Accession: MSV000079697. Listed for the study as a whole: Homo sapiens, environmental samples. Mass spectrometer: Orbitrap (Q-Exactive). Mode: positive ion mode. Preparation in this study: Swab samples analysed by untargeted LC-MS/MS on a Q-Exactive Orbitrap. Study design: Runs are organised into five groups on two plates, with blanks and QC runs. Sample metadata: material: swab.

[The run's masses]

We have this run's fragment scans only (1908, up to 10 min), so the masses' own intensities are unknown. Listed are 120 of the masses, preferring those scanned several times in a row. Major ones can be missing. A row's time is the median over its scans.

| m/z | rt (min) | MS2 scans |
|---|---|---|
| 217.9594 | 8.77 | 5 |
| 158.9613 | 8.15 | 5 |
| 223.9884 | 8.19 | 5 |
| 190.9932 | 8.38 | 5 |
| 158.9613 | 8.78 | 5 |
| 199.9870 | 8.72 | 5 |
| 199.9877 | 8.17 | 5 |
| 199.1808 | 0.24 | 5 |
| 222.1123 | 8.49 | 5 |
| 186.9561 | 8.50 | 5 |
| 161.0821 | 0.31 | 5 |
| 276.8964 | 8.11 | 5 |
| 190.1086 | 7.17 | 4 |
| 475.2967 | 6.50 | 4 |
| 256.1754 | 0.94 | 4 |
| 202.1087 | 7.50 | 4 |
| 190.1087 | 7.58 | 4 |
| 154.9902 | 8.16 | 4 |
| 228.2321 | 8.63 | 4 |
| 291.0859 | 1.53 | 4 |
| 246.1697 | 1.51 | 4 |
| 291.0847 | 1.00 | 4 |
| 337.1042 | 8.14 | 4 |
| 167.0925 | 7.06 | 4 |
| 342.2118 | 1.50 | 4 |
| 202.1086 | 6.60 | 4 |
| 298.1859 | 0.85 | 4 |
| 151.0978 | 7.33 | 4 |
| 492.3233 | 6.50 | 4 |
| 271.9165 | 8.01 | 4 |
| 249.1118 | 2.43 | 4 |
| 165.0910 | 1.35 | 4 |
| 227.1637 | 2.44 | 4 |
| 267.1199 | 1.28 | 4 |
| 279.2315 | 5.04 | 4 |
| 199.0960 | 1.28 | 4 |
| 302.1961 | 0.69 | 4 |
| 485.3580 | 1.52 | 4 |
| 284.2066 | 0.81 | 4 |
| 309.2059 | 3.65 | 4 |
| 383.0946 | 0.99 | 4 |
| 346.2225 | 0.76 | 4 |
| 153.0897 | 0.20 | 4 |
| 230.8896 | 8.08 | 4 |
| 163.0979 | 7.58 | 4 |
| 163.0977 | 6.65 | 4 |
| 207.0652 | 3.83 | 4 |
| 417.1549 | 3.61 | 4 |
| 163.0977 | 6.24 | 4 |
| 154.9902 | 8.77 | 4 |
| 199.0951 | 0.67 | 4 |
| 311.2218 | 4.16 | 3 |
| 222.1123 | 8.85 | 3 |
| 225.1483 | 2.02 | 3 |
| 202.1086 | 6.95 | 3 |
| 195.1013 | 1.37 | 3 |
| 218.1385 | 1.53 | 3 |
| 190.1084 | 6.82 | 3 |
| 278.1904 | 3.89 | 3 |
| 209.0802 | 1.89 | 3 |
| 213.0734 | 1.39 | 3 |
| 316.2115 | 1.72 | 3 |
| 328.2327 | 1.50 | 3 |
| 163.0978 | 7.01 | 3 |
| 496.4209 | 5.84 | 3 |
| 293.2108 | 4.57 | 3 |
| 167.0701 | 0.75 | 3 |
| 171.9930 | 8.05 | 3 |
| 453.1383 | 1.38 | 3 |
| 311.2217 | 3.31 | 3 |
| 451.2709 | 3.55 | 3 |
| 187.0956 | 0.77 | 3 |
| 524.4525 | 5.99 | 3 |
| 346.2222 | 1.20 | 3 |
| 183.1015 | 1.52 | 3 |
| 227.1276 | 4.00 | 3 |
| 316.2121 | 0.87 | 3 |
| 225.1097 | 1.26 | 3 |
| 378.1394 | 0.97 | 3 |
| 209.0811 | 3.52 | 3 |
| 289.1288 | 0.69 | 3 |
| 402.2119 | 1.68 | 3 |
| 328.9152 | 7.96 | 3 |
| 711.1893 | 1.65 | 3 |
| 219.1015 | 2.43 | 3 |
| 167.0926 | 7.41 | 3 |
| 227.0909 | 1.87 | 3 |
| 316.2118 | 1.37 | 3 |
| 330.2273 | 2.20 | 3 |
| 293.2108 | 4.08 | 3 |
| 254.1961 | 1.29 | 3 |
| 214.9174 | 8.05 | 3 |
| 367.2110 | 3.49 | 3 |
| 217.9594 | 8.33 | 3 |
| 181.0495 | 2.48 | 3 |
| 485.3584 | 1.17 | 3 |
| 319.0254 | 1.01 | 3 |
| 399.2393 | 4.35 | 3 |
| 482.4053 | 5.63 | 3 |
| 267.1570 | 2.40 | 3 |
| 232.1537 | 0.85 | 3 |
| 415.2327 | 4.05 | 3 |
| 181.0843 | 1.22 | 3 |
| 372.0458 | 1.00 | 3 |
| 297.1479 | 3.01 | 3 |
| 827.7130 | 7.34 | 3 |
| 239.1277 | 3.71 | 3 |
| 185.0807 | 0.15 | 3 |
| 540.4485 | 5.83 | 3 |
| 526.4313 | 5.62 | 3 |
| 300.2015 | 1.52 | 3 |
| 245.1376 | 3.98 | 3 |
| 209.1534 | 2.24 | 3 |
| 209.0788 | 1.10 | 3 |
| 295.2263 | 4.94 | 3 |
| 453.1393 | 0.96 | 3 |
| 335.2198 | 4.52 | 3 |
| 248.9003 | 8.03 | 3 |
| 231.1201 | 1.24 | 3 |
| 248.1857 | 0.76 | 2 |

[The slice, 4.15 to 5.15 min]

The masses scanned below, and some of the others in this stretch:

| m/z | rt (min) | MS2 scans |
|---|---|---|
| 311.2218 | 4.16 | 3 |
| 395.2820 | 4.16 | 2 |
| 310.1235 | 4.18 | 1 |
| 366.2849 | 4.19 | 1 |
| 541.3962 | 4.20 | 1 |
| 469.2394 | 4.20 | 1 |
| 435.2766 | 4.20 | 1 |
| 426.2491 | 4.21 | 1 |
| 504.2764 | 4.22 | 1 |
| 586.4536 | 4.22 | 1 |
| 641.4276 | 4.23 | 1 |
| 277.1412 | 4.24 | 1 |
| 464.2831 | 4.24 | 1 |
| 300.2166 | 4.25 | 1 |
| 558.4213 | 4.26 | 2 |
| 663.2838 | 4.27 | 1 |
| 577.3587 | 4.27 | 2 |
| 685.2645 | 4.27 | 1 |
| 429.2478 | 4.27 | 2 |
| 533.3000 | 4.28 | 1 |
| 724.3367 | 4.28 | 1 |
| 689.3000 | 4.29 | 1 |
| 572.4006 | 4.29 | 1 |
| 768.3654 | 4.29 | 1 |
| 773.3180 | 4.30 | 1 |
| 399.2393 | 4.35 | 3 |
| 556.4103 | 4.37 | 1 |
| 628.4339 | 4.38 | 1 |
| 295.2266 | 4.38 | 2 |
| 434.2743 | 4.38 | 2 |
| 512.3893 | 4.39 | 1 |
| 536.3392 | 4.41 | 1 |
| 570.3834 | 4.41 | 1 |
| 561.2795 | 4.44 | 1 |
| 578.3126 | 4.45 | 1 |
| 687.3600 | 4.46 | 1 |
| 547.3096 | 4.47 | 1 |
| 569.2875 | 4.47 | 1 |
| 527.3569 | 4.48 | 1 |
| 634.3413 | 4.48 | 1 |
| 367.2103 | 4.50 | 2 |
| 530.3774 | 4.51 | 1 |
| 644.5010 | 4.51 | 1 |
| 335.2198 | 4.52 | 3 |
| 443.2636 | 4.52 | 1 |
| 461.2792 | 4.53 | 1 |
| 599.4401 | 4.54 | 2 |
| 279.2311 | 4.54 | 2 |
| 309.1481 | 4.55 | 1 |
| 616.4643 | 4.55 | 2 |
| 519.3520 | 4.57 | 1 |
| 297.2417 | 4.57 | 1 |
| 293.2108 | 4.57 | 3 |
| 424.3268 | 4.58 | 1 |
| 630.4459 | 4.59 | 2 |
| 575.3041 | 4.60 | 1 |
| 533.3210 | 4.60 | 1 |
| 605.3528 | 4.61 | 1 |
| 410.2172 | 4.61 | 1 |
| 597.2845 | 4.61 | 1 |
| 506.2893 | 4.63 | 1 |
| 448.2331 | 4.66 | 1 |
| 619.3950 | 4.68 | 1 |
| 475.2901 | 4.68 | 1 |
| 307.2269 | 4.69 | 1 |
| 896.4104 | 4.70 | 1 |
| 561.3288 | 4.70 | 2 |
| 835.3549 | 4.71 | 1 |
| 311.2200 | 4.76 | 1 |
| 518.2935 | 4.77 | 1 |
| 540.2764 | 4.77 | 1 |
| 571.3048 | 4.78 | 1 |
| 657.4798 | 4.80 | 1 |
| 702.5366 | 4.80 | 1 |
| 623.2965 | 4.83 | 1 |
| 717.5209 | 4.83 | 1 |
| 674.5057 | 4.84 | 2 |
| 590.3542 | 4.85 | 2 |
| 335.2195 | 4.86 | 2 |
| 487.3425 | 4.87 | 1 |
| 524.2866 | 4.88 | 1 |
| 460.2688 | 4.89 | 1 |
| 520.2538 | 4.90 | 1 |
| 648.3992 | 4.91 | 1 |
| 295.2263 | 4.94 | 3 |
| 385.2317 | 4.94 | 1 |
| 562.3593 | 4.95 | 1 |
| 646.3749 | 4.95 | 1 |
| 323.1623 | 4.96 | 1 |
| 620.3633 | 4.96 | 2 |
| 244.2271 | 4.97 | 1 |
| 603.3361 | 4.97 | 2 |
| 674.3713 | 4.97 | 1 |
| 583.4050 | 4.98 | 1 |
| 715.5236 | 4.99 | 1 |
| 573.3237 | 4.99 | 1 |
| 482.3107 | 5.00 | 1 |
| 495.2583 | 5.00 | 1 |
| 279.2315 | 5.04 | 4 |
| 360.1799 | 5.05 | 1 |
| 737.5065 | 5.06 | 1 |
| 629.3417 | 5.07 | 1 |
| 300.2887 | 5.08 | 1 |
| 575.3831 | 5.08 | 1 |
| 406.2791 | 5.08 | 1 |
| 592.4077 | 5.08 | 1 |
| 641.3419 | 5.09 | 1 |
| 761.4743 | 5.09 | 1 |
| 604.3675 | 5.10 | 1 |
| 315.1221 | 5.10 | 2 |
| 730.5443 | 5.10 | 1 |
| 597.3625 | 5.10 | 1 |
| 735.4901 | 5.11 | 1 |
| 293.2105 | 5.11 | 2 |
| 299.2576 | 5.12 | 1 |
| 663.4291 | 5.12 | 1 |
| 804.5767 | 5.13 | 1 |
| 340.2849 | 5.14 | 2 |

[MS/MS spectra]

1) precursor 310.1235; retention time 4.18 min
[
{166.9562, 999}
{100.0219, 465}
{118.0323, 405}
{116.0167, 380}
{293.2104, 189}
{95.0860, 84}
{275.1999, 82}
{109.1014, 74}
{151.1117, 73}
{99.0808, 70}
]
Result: Fragments with one fitting formula: 109.1014 C8H13+, 99.0808 C6H11O+, 95.0860 C7H11+. No formula scored well. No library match.

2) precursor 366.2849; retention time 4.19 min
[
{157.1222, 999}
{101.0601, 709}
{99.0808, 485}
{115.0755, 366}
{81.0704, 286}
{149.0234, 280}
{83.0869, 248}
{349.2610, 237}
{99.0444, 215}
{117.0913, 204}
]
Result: Likely formula C18H36O6 ([M+NH4]+, ion C18H40NO6+). (p = 0.89).
Assigned peaks: 81.0704 C6H9+; 99.0444 C5H7O2+; 99.0808 C6H11O+; 101.0601 C5H9O2+; 115.0755 C6H11O2+; 117.0913 C6H13O2+; 157.1222 C9H17O2+
Possible structures for C18H36O6 [M+NH4]+ (probability): 0.07 CC1COC(C)COC(C)COC(C)COC(C)COC(C)CO1; 0.04 1,5,9,13,17,21-hexaoxacyclotetracosane, C1COCCCOCCCOCCCOCCCOCCCOC1; 0.04 C=CCOCC(C)OCC(C)OCC(C)OCC(C)OCC(C)O; 0.85 none of these

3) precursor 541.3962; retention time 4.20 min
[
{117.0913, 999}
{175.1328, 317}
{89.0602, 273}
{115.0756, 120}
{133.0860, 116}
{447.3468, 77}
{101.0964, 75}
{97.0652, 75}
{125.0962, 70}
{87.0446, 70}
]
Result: Tentatively PPG (9), CC(O)COC(C)COC(C)COC(C)COC(C)COC(C)COC(C)COC(C)COC(C)CO or a related isomer (C27H56O10, [M+H]+). (p = 0.67).
Assigned peaks: 87.0446 C4H7O2+; 89.0602 C4H9O2+; 97.0652 C6H9O+; 101.0964 C6H13O+; 115.0756 C6H11O2+; 117.0913 C6H13O2+; 175.1328 C9H19O3+
Possible structures for C27H56O10 [M+H]+ (probability): 0.33 PPG (9), CC(O)COC(C)COC(C)COC(C)COC(C)COC(C)COC(C)COC(C)COC(C)CO; 0.67 none of these

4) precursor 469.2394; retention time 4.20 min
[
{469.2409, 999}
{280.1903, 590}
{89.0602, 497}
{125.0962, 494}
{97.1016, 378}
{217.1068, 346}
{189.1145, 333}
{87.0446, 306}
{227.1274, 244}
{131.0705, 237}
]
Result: Likely formula C22H38O9 ([M+Na]+, ion C22H38NaO9+). A better scan would help confirm this. (p = 0.78).
Assigned peaks: 87.0446 C4H7O2+; 89.0602 C4H9O2+; 97.1016 C7H13+; 131.0705 C6H11O3+; 217.1068 C10H17O5+; 227.1274 C12H19O4+; 469.2409 C22H38NaO9+ (precursor)

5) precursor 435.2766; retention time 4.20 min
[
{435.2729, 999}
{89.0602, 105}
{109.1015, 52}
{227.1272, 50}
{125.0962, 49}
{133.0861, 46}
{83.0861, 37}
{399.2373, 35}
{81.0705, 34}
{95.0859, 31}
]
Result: Fragments with one fitting formula: 109.1015 C8H13+, 95.0859 C7H11+, 89.0602 C4H9O2+, 83.0861 C6H11+, 81.0705 C6H9+. Possible markers: 89.0602 (polyethylene glycol unit). Tentative formulas, best first: C22H43O6S+ 0.33. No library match.

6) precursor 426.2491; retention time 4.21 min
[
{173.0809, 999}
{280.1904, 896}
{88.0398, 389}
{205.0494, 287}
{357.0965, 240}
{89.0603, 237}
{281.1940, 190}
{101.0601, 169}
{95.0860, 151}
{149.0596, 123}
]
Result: Ion formula probably C22H36NO7+. The call may need more than this one scan. (p = 0.54).
Assigned peaks: 89.0603 C4H9O2+; 95.0860 C7H11+; 101.0601 C5H9O2+; 149.0596 C9H9O2+; 173.0809 C8H13O4+; 205.0494 C11H9O4+; 280.1904 C16H26NO3+

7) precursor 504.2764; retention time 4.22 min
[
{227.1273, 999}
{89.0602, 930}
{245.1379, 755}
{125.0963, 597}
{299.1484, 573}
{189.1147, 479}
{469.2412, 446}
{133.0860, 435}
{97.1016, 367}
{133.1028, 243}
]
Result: Precursor loses H2O + NH3 to 469.2412. Fragments with one fitting formula: 97.1016 C7H13+, 89.0602 C4H9O2+. Possible markers: 89.0602 (polyethylene glycol unit). No formula scored well. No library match.

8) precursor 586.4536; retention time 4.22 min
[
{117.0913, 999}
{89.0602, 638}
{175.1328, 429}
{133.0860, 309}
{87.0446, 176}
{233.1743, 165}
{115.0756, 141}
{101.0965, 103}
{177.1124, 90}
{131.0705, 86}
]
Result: Likely formula C29H60O10 ([M+NH4]+, ion C29H64NO10+). (p = 0.80). Class: Organooxygen compounds. A better scan would help confirm this.
Assigned peaks: 87.0446 C4H7O2+; 89.0602 C4H9O2+; 101.0965 C6H13O+; 115.0756 C6H11O2+; 117.0913 C6H13O2+; 131.0705 C6H11O3+; 175.1328 C9H19O3+; 177.1124 C8H17O4+; 233.1743 C12H25O4+
Possible structures for C29H60O10 [M+NH4]+ (probability): 0.28 CCOCC(C)OCC(C)OCC(C)OCC(C)OCC(C)OCC(C)OCC(C)OCC(C)OCC(C)O; 0.22 CCOC(C)COC(C)COC(C)COC(C)COC(C)COC(C)COC(C)COC(C)COC(C)CO; 0.50 none of these

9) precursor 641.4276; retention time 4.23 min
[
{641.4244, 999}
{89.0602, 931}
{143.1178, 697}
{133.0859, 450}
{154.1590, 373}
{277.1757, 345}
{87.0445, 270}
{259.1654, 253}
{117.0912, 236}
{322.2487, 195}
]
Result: Fragments with one fitting formula: 154.1590 C10H20N+, 117.0912 C6H13O2+, 89.0602 C4H9O2+, 87.0445 C4H7O2+. Possible markers: 89.0602 (polyethylene glycol unit). No formula scored well. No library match.

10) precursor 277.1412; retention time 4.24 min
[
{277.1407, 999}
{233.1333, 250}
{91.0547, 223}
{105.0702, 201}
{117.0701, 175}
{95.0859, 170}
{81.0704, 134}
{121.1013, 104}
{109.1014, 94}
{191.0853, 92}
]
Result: Fragments with one fitting formula: 121.1013 C9H13+, 109.1014 C8H13+, 105.0702 C8H9+, 95.0859 C7H11+, 91.0547 C7H7+, 81.0704 C6H9+. Possible markers: 91.0547 (benzyl or tropylium). No formula scored well. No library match.

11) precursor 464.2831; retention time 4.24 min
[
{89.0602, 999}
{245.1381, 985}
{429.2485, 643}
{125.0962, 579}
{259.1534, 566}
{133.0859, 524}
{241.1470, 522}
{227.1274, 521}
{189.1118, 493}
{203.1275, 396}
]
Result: Comes out with scan 4, and the two masses fit one molecule, C22H38O9, as [M+Na]+ there and [M+NH4]+ here. That would make the ion C22H42NO9+.
Assigned peaks: 89.0602 C4H9O2+; 189.1118 C9H17O4+; 203.1275 C10H19O4+; 227.1274 C12H19O4+; 241.1470 C16H19NO+•; 245.1381 C12H21O5+; 259.1534 C13H23O5+; 429.2485 C22H37O8+ loss of H2O + NH3

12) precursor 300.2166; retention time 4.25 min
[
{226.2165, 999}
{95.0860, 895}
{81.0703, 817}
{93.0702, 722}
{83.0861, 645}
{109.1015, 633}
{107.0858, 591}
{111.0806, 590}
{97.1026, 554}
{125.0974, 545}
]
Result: Ion formula C16H30NO4+; adduct and structure open. A better scan would help confirm this.

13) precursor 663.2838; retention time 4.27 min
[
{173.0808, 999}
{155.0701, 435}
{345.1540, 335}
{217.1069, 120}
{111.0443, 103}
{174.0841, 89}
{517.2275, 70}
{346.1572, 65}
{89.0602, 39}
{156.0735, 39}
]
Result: Ion formula probably C30H47O16+. This ion alone may not settle the call. (p = 0.85).
Assigned peaks: 111.0443 C6H7O2+; 155.0701 C8H11O3+; 173.0808 C8H13O4+; 217.1069 C10H17O5+; 345.1540 C16H25O8+; 517.2275 C24H37O12+

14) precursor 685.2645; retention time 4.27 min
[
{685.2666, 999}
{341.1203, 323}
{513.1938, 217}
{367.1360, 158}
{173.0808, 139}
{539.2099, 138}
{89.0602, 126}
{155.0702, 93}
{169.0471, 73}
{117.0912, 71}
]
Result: Likely formula C30H46O16 ([M+Na]+, ion C30H46NaO16+). (p = 0.81). Class: Carboxylic acids and derivatives. This ion alone may not settle the call.
Assigned peaks: 89.0602 C4H9O2+; 117.0912 C6H13O2+; 155.0702 C8H11O3+; 169.0471 C6H10NaO4+; 173.0808 C8H13O4+; 341.1203 C14H22NaO8+; 367.1360 C16H24NaO8+; 513.1938 C22H34NaO12+; 539.2099 C24H36NaO12+; 685.2666 C30H46NaO16+ (precursor)

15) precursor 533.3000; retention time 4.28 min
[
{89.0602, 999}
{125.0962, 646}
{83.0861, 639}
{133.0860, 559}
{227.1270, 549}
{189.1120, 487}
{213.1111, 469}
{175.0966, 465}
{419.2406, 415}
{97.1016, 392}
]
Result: Fragments with one fitting formula: 97.1016 C7H13+, 89.0602 C4H9O2+, 83.0861 C6H11+. Possible markers: 89.0602 (polyethylene glycol unit). No formula scored well. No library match.

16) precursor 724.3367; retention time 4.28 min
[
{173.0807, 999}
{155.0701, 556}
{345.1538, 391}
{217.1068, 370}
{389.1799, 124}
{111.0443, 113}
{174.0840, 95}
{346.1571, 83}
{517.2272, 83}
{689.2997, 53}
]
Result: Likely formula C32H50O17 ([M+NH4]+, ion C32H54NO17+). (p = 0.77). Class: Carboxylic acids and derivatives.
Assigned peaks: 111.0443 C6H7O2+; 155.0701 C8H11O3+; 173.0807 C8H13O4+; 217.1068 C10H17O5+; 345.1538 C16H25O8+; 389.1799 C18H29O9+; 517.2272 C24H37O12+; 689.2997 C32H49O16+ loss of H2O + NH3

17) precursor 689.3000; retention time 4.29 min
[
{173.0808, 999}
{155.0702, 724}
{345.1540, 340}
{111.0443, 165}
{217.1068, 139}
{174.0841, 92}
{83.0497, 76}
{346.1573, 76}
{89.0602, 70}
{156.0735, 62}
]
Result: Comes out with scan 16, and the two masses fit one molecule, C32H50O17, as [M+NH4]+ there and [M+H-H2O]+ here. The ion is then C32H49O16+.
Assigned peaks: 83.0497 C5H7O+; 89.0602 C4H9O2+; 111.0443 C6H7O2+; 155.0702 C8H11O3+; 173.0808 C8H13O4+; 217.1068 C10H17O5+; 345.1540 C16H25O8+

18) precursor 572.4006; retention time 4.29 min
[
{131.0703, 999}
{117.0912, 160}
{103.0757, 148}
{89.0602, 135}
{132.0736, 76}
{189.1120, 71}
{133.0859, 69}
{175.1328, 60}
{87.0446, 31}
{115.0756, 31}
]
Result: Likely formula C27H54O11 ([M+NH4]+, ion C27H58NO11+). (p = 0.86). Class: Organooxygen compounds. A better scan would help confirm this.
Assigned peaks: 89.0602 C4H9O2+; 103.0757 C5H11O2+; 117.0912 C6H13O2+; 131.0703 C6H11O3+; 175.1328 C9H19O3+; 189.1120 C9H17O4+
Possible structures for C27H54O11 [M+NH4]+ (probability): 0.17 CC(O)COC(C)COC(C)COC(C)COC(C)COC(C)COC(C)COC(C)COC(C)C(=O)O (in silico); 0.05 CC(O)COC(C)COC(C)COC(C)C(=O)OC(C)COC(C)COC(C)COC(C)COC(C)CO; 0.03 CC(O)COC(C)COC(C)COC(C)COC(C)COC(C)COC(C)COC(C)COCCC(=O)O; 0.75 none of these

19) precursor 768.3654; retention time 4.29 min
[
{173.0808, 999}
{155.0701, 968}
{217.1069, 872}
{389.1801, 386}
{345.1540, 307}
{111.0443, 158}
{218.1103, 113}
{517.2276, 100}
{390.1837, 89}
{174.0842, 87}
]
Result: Fragments with one fitting formula: 111.0443 C6H7O2+. No formula scored well. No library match.

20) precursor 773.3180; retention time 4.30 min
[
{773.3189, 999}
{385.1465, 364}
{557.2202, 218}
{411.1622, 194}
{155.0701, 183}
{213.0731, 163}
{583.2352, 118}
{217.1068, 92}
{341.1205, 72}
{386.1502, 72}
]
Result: Ion formula probably C34H54NaO18+. (p = 0.69).
Assigned peaks: 155.0701 C8H11O3+; 213.0731 C8H14NaO5+; 217.1068 C10H17O5+; 341.1205 C14H22NaO8+; 385.1465 C16H26NaO9+; 411.1622 C18H28NaO9+; 557.2202 C24H38NaO13+; 583.2352 C26H40NaO13+; 773.3189 C34H54NaO18+ (precursor)
Possible structures for C34H54O18 [M+Na]+ (probability): 0.10 O=C(CCCCC(=O)OCCOC(=O)CCCCC(=O)OCCOC(=O)CCCCC(=O)OCCOC(=O)CCCCC(=O)OCCO)OCCO (in silico); 0.90 none of these

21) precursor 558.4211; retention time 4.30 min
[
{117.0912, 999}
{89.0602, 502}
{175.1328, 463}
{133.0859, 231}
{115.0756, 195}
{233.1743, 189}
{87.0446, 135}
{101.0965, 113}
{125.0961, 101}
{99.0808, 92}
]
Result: Appears at about the same time as scan 3, and together they fit one molecule, C27H56O10, as [M+H]+ there and [M+NH4]+ here. The ion is then C27H60NO10+.
Assigned peaks: 87.0446 C4H7O2+; 89.0602 C4H9O2+; 99.0808 C6H11O+; 101.0965 C6H13O+; 115.0756 C6H11O2+; 117.0912 C6H13O2+; 175.1328 C9H19O3+; 233.1743 C12H25O4+
Possible structures for C27H56O10 [M+NH4]+ (probability): 0.16 PPG (9), CC(O)COC(C)COC(C)COC(C)COC(C)COC(C)COC(C)COC(C)COC(C)CO; 0.84 none of these

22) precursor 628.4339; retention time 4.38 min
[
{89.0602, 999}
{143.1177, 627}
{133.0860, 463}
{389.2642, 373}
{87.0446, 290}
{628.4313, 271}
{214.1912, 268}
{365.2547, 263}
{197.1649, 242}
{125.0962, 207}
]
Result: Fragments with one fitting formula: 89.0602 C4H9O2+, 87.0446 C4H7O2+. Possible markers: 89.0602 (polyethylene glycol unit). No formula scored well. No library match.

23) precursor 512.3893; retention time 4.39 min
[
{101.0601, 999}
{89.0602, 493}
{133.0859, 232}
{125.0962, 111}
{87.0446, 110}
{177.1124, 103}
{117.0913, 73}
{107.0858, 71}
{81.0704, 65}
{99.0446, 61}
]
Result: Fragments with one fitting formula: 117.0913 C6H13O2+, 107.0858 C8H11+, 101.0601 C5H9O2+, 99.0446 C5H7O2+, 89.0602 C4H9O2+, 87.0446 C4H7O2+, 81.0704 C6H9+. Possible markers: 89.0602 (polyethylene glycol unit). No formula scored well. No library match.

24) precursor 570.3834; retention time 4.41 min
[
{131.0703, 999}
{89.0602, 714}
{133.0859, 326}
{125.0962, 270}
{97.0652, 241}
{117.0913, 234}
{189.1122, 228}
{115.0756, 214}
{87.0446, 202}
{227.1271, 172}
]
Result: Ion formula probably C27H56NO11+. (p = 0.64).
Assigned peaks: 87.0446 C4H7O2+; 89.0602 C4H9O2+; 97.0652 C6H9O+; 115.0756 C6H11O2+; 117.0913 C6H13O2+; 131.0703 C6H11O3+; 189.1122 C9H17O4+; 227.1271 C12H19O4+

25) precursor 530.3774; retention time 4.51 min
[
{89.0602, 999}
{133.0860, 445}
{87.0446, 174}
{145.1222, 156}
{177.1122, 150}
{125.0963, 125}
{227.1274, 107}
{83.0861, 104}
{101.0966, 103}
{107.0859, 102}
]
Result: Fragments with one fitting formula: 107.0859 C8H11+, 101.0966 C6H13O+, 89.0602 C4H9O2+, 87.0446 C4H7O2+, 83.0861 C6H11+. Possible markers: 89.0602 (polyethylene glycol unit). No formula scored well. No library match.

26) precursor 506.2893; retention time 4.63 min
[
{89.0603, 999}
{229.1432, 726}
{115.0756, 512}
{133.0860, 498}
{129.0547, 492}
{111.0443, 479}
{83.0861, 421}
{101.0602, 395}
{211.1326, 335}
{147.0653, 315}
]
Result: Fragments with one fitting formula: 129.0547 C6H9O3+, 115.0756 C6H11O2+, 111.0443 C6H7O2+, 101.0602 C5H9O2+, 89.0603 C4H9O2+, 83.0861 C6H11+. Possible markers: 89.0603 (polyethylene glycol unit). No formula scored well. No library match.

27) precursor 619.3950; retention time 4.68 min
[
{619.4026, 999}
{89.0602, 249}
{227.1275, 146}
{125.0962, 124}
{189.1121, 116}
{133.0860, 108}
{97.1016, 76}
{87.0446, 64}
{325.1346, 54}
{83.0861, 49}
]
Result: Fragments with one fitting formula: 97.1016 C7H13+, 89.0602 C4H9O2+, 87.0446 C4H7O2+, 83.0861 C6H11+. Possible markers: 89.0602 (polyethylene glycol unit). Tentative formulas, best first: C34H55N2O8+ 0.34. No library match.

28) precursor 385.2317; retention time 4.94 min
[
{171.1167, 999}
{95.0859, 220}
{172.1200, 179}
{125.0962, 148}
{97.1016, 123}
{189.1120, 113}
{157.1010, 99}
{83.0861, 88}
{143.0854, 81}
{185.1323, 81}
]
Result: Fragments with one fitting formula: 171.1167 C13H15+, 157.1010 C12H13+, 143.0854 C11H11+, 97.1016 C7H13+, 95.0859 C7H11+, 83.0861 C6H11+. Tentative formulas, best first: C19H33N2O6+ 0.13. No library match.

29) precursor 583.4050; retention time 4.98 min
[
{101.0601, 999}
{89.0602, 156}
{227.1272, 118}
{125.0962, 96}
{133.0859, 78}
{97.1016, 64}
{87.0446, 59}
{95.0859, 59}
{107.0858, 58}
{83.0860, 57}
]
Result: Ion formula probably C29H59O11+. This ion alone may not settle the call. (p = 0.69).
Assigned peaks: 83.0860 C6H11+; 87.0446 C4H7O2+; 89.0602 C4H9O2+; 95.0859 C7H11+; 97.1016 C7H13+; 101.0601 C5H9O2+; 107.0858 C8H11+; 227.1272 C12H19O4+

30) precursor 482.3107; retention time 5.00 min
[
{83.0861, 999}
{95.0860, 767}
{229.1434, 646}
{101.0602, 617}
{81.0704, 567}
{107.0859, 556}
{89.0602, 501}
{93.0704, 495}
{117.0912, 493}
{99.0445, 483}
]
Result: Ion formula probably C26H44NO7+. (p = 0.79).
Assigned peaks: 81.0704 C6H9+; 83.0861 C6H11+; 93.0704 C7H9+; 95.0860 C7H11+; 99.0445 C5H7O2+; 101.0602 C5H9O2+; 107.0859 C8H11+; 117.0912 C6H13O2+; 229.1434 C12H21O4+

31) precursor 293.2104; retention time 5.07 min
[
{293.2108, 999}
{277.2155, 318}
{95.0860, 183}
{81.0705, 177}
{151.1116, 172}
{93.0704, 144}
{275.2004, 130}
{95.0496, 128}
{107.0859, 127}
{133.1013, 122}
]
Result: Ion formula C18H29O3+; adduct and structure open. (p = 1.00). Class: Fatty Acyls.
Assigned peaks: 81.0705 C6H9+; 93.0704 C7H9+; 95.0496 C6H7O+; 95.0860 C7H11+; 107.0859 C8H11+; 151.1116 C10H15O+; 275.2004 C18H27O2+ loss of H2O; 293.2108 C18H29O3+ (precursor)

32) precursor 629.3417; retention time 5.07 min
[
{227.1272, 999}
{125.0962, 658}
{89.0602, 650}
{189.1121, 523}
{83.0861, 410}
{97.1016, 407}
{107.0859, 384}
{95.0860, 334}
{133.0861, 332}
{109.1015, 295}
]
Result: Fragments with one fitting formula: 109.1015 C8H13+, 107.0859 C8H11+, 97.1016 C7H13+, 95.0860 C7H11+, 89.0602 C4H9O2+, 83.0861 C6H11+. Possible markers: 89.0602 (polyethylene glycol unit). No formula scored well. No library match.

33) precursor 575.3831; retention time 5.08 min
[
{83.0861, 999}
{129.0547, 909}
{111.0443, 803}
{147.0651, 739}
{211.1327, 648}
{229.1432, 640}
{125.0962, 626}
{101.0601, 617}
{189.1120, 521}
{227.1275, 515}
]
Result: Fragments with one fitting formula: 129.0547 C6H9O3+, 111.0443 C6H7O2+, 101.0601 C5H9O2+, 83.0861 C6H11+. No formula scored well. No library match.

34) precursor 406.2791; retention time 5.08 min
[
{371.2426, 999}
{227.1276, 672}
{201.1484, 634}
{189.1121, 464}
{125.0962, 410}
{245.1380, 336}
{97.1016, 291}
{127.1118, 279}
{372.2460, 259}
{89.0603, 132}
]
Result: Ion formula probably C20H40NO7+.
Assigned peaks: 89.0603 C4H9O2+; 97.1016 C7H13+; 127.1118 C8H15O+; 189.1121 C9H17O4+; 201.1484 C11H21O3+; 245.1380 C12H21O5+; 371.2426 C20H35O6+ loss of H2O + NH3

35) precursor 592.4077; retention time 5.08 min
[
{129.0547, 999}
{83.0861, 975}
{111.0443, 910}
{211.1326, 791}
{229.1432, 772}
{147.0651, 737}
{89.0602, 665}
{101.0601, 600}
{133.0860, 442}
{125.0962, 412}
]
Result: Fragments with one fitting formula: 129.0547 C6H9O3+, 111.0443 C6H7O2+, 101.0601 C5H9O2+, 89.0602 C4H9O2+, 83.0861 C6H11+. Possible markers: 89.0602 (polyethylene glycol unit). Tentative formulas, best first: C30H58NO10+ 0.17. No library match.

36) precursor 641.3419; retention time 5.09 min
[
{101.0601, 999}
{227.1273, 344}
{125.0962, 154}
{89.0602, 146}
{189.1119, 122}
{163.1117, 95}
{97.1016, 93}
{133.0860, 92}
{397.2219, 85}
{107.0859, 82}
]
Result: Fragments with one fitting formula: 107.0859 C8H11+, 101.0601 C5H9O2+, 97.1016 C7H13+, 89.0602 C4H9O2+. Tentative formulas, best first: C35H49N2O9+ 0.12. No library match.

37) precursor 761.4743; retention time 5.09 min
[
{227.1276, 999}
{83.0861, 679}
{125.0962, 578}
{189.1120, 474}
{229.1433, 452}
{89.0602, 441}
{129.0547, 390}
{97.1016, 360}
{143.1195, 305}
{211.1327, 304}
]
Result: Fragments with one fitting formula: 129.0547 C6H9O3+, 97.1016 C7H13+, 89.0602 C4H9O2+, 83.0861 C6H11+. Possible markers: 89.0602 (polyethylene glycol unit). No formula scored well. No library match.

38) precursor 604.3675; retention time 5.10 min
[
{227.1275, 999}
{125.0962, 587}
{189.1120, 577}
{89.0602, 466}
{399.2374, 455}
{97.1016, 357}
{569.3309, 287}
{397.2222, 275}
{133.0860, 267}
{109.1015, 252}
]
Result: Ion formula probably C30H54NO11+.
Assigned peaks: 89.0602 C4H9O2+; 97.1016 C7H13+; 109.1015 C8H13+; 189.1120 C9H17O4+; 227.1275 C12H19O4+; 397.2222 C21H33O7+; 399.2374 C21H35O7+; 569.3309 C30H49O10+ loss of H2O + NH3

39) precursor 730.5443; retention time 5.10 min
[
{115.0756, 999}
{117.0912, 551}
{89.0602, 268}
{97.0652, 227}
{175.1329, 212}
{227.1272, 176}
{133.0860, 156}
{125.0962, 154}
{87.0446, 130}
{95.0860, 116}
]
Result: Fragments with one fitting formula: 117.0912 C6H13O2+, 115.0756 C6H11O2+, 97.0652 C6H9O+, 95.0860 C7H11+, 89.0602 C4H9O2+, 87.0446 C4H7O2+. Possible markers: 89.0602 (polyethylene glycol unit). Tentative formulas, best first: C40H76NO10+ 0.50. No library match.

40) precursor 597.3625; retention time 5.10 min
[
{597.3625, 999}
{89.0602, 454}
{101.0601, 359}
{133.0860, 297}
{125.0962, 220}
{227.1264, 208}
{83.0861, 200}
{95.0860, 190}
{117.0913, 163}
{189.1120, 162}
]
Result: Ion formula probably C32H53O10+. A better scan would help confirm this. (p = 0.80).
Assigned peaks: 83.0861 C6H11+; 89.0602 C4H9O2+; 95.0860 C7H11+; 101.0601 C5H9O2+; 117.0913 C6H13O2+; 189.1120 C9H17O4+; 597.3625 C32H53O10+ (precursor)
Possible structures for C32H52O10 [M+H]+ (probability): 0.20 C=CC1(C)C=C2CCC3C(C)(C)C(OC4OC(CO)C(O)C4O)CCC3(C)C2CC1OC1OC(C)C(OC)C(O)C1O; 0.80 none of these

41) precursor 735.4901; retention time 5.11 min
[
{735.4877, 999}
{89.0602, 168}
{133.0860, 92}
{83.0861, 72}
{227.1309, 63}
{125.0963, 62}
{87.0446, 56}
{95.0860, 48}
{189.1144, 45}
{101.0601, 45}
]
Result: Ion formula probably C38H71O13+. A better scan would help confirm this. (p = 0.69).
Assigned peaks: 83.0861 C6H11+; 87.0446 C4H7O2+; 89.0602 C4H9O2+; 95.0860 C7H11+; 101.0601 C5H9O2+; 735.4877 C38H71O13+ (precursor)
Possible structures for C38H70O13 [M+H]+ (probability): 0.33 CC(C)(C)CC(C)(C)c1ccc(OCCOCCOCCOCCOCCOCCOCCOCCOCCOCCOCCOCCO)cc1; 0.04 CCCCCCCCc1ccc(OCCOCCOCCOCCOCCOCCOCCOCCOCCOCCOCCOCCO)cc1; 0.63 none of these

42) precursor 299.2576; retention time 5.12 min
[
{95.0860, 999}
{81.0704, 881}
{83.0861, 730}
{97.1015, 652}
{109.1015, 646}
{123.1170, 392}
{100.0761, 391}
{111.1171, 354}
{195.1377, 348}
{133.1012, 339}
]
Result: Likely formula C18H34O3 ([M+H]+, ion C18H35O3+). (p = 0.80).
Assigned peaks: 81.0704 C6H9+; 83.0861 C6H11+; 95.0860 C7H11+; 97.1015 C7H13+; 109.1015 C8H13+; 111.1171 C8H15+; 123.1170 C9H15+
Possible structures for C18H34O3 [M+H]+ (probability): 0.31 FA 18:1+1O, CCCCCCCCC1OC1CCCCCCCC(=O)O; 0.05 10-Oxooctadecanoic acid, CCCCCCCCC(=O)CCCCCCCCC(=O)O; 0.04 12-Oxooctadecanoic acid, CCCCCCC(=O)CCCCCCCCCCC(=O)O; 0.60 none of these

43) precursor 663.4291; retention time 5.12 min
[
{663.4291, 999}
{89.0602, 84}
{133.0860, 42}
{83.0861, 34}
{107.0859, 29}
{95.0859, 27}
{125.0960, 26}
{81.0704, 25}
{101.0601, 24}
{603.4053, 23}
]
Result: Ion formula probably C32H64NaO12+. This ion alone may not settle the call. (p = 0.73).
Assigned peaks: 81.0704 C6H9+; 83.0861 C6H11+; 89.0602 C4H9O2+; 95.0859 C7H11+; 101.0601 C5H9O2+; 107.0859 C8H11+; 663.4291 C32H64NaO12+ (precursor)

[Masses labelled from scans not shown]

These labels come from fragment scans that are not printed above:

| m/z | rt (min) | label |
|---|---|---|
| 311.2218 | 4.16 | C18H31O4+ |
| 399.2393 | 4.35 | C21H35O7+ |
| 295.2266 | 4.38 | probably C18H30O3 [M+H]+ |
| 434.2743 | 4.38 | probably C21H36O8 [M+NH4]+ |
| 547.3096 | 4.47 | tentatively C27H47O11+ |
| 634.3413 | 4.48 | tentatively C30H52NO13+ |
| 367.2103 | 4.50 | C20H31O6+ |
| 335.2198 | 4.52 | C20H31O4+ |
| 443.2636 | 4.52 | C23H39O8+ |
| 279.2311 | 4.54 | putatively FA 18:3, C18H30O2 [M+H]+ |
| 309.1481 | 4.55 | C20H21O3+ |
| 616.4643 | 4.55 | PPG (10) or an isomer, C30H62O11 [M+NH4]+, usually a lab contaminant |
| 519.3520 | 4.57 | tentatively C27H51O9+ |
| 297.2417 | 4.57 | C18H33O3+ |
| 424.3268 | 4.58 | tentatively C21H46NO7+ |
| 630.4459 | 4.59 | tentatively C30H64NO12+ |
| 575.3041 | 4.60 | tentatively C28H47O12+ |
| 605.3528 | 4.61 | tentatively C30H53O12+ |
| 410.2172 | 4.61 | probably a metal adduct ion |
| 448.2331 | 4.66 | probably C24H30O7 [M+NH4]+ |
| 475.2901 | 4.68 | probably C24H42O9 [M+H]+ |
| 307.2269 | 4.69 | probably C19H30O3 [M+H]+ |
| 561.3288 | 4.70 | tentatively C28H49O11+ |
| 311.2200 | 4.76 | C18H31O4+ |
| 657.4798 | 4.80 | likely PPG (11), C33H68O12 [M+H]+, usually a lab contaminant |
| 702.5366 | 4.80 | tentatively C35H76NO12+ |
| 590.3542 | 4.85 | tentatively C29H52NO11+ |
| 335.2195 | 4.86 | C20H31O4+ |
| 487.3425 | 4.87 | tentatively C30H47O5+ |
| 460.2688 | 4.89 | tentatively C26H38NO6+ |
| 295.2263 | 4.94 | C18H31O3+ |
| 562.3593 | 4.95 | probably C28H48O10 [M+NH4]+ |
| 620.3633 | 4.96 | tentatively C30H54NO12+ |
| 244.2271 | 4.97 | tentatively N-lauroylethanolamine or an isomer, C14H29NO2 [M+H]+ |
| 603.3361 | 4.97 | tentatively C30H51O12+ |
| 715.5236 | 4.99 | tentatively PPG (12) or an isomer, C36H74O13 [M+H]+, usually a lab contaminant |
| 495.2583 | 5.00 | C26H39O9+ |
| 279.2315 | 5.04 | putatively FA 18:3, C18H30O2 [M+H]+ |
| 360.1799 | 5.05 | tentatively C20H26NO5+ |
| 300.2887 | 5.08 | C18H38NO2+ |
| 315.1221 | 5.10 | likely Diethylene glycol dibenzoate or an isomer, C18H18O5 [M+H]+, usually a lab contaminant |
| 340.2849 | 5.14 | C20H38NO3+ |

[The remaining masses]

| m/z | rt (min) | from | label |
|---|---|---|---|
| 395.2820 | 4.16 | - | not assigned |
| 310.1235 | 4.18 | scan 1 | not assigned |
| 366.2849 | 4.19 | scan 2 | probably C18H36O6 [M+NH4]+ |
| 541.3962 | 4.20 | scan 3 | tentatively PPG (9) or an isomer, C27H56O10 [M+H]+, usually a lab contaminant |
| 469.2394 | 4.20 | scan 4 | probably C22H38O9 [M+Na]+ |
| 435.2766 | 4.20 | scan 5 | not assigned |
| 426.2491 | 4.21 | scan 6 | tentatively C22H36NO7+ |
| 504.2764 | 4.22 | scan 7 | not assigned |
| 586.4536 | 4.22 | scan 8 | probably C29H60O10 [M+NH4]+ |
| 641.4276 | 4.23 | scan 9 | not assigned |
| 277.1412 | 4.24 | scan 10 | not assigned |
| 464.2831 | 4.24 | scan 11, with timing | probably [M+NH4]+ of the molecule that gives 469.2394 (C22H38O9) |
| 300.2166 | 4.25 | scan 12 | probably C16H30NO4+ |
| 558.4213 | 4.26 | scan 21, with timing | probably [M+NH4]+ of the molecule that gives 541.3962 (tentatively PPG (9) or an isomer), usually a lab contaminant |
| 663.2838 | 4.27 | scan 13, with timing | probably [M+H]+ of the molecule that gives 685.2645 (C30H46O16) |
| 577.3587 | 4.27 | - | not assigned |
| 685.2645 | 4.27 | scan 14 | probably C30H46O16 [M+Na]+ |
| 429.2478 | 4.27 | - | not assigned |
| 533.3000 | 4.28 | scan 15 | not assigned |
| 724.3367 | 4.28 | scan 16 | probably C32H50O17 [M+NH4]+ |
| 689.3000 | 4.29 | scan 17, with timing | probably [M+H-H2O]+ of the molecule that gives 724.3367 (C32H50O17) |
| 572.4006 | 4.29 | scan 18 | probably C27H54O11 [M+NH4]+ |
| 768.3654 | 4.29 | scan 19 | not assigned |
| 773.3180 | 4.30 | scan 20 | tentatively C34H54NaO18+ |
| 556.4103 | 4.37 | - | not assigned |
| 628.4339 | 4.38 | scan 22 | not assigned |
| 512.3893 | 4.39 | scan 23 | not assigned |
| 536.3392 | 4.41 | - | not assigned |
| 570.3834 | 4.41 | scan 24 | tentatively C27H56NO11+ |
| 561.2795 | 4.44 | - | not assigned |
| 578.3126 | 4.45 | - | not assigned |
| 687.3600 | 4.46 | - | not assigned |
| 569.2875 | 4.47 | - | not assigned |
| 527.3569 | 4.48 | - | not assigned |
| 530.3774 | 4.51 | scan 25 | not assigned |
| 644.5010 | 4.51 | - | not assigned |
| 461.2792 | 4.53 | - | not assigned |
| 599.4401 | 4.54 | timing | probably [M+H]+ of the molecule that gives 616.4643 (PPG (10) or an isomer), usually a lab contaminant |
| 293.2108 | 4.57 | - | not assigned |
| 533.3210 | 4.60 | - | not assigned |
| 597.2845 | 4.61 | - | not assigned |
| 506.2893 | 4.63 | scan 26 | not assigned |
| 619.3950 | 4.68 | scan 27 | not assigned |
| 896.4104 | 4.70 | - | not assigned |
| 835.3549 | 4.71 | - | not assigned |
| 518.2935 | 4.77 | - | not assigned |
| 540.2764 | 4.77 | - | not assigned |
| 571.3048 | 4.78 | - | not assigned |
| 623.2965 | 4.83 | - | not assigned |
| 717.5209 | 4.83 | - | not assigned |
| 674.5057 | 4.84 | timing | probably [M+NH4]+ of the molecule that gives 657.4798 (likely PPG (11)), usually a lab contaminant |
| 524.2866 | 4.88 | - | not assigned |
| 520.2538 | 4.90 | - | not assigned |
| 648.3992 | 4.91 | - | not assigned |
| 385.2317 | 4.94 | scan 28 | not assigned |
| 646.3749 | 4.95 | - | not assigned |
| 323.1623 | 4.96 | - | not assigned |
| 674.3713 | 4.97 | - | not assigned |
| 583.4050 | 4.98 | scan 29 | tentatively C29H59O11+ |
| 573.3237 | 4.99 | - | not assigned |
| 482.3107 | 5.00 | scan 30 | tentatively C26H44NO7+ |
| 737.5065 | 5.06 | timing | probably [M+Na]+ of the molecule that gives 715.5236 (tentatively PPG (12) or an isomer), usually a lab contaminant |
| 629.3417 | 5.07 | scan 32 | not assigned |
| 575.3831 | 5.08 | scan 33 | not assigned |
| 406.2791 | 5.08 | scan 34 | tentatively C20H40NO7+ |
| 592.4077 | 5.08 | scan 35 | not assigned |
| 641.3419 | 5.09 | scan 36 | not assigned |
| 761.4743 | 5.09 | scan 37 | not assigned |
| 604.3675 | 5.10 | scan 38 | tentatively C30H54NO11+ |
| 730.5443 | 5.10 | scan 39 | not assigned |
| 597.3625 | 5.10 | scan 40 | tentatively C32H53O10+ |
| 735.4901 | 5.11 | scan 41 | tentatively C38H71O13+ |
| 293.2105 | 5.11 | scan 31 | C18H29O3+ |
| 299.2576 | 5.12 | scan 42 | probably C18H34O3 [M+H]+ |
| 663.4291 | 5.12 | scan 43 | tentatively C32H64NaO12+ |
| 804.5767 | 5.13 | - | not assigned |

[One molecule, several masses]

- At 4.20 min, 2 masses probably come from one molecule, tentatively PPG (9) or an isomer (C27H56O10), usually a lab contaminant: 541.3962 [M+H]+ and 558.4213 [M+NH4]+.
- At 4.20 min, 2 masses probably come from one molecule, C22H38O9: 469.2394 [M+Na]+ and 464.2831 [M+NH4]+.
- At 4.27 min, 2 masses probably come from one molecule, C30H46O16: 685.2645 [M+Na]+ and 663.2838 [M+H]+.
- At 4.28 min, 2 masses probably come from one molecule, C32H50O17: 724.3367 [M+NH4]+ and 689.3000 [M+H-H2O]+.
- At 4.55 min, 2 masses probably come from one molecule, PPG (10) or an isomer (C30H62O11), usually a lab contaminant: 616.4643 [M+NH4]+ and 599.4401 [M+H]+.
- At 4.80 min, 2 masses probably come from one molecule, likely PPG (11) (C33H68O12), usually a lab contaminant: 657.4798 [M+H]+ and 674.5057 [M+NH4]+.
- At 4.99 min, 2 masses probably come from one molecule, tentatively PPG (12) or an isomer (C36H74O13), usually a lab contaminant: 715.5236 [M+H]+ and 737.5065 [M+Na]+.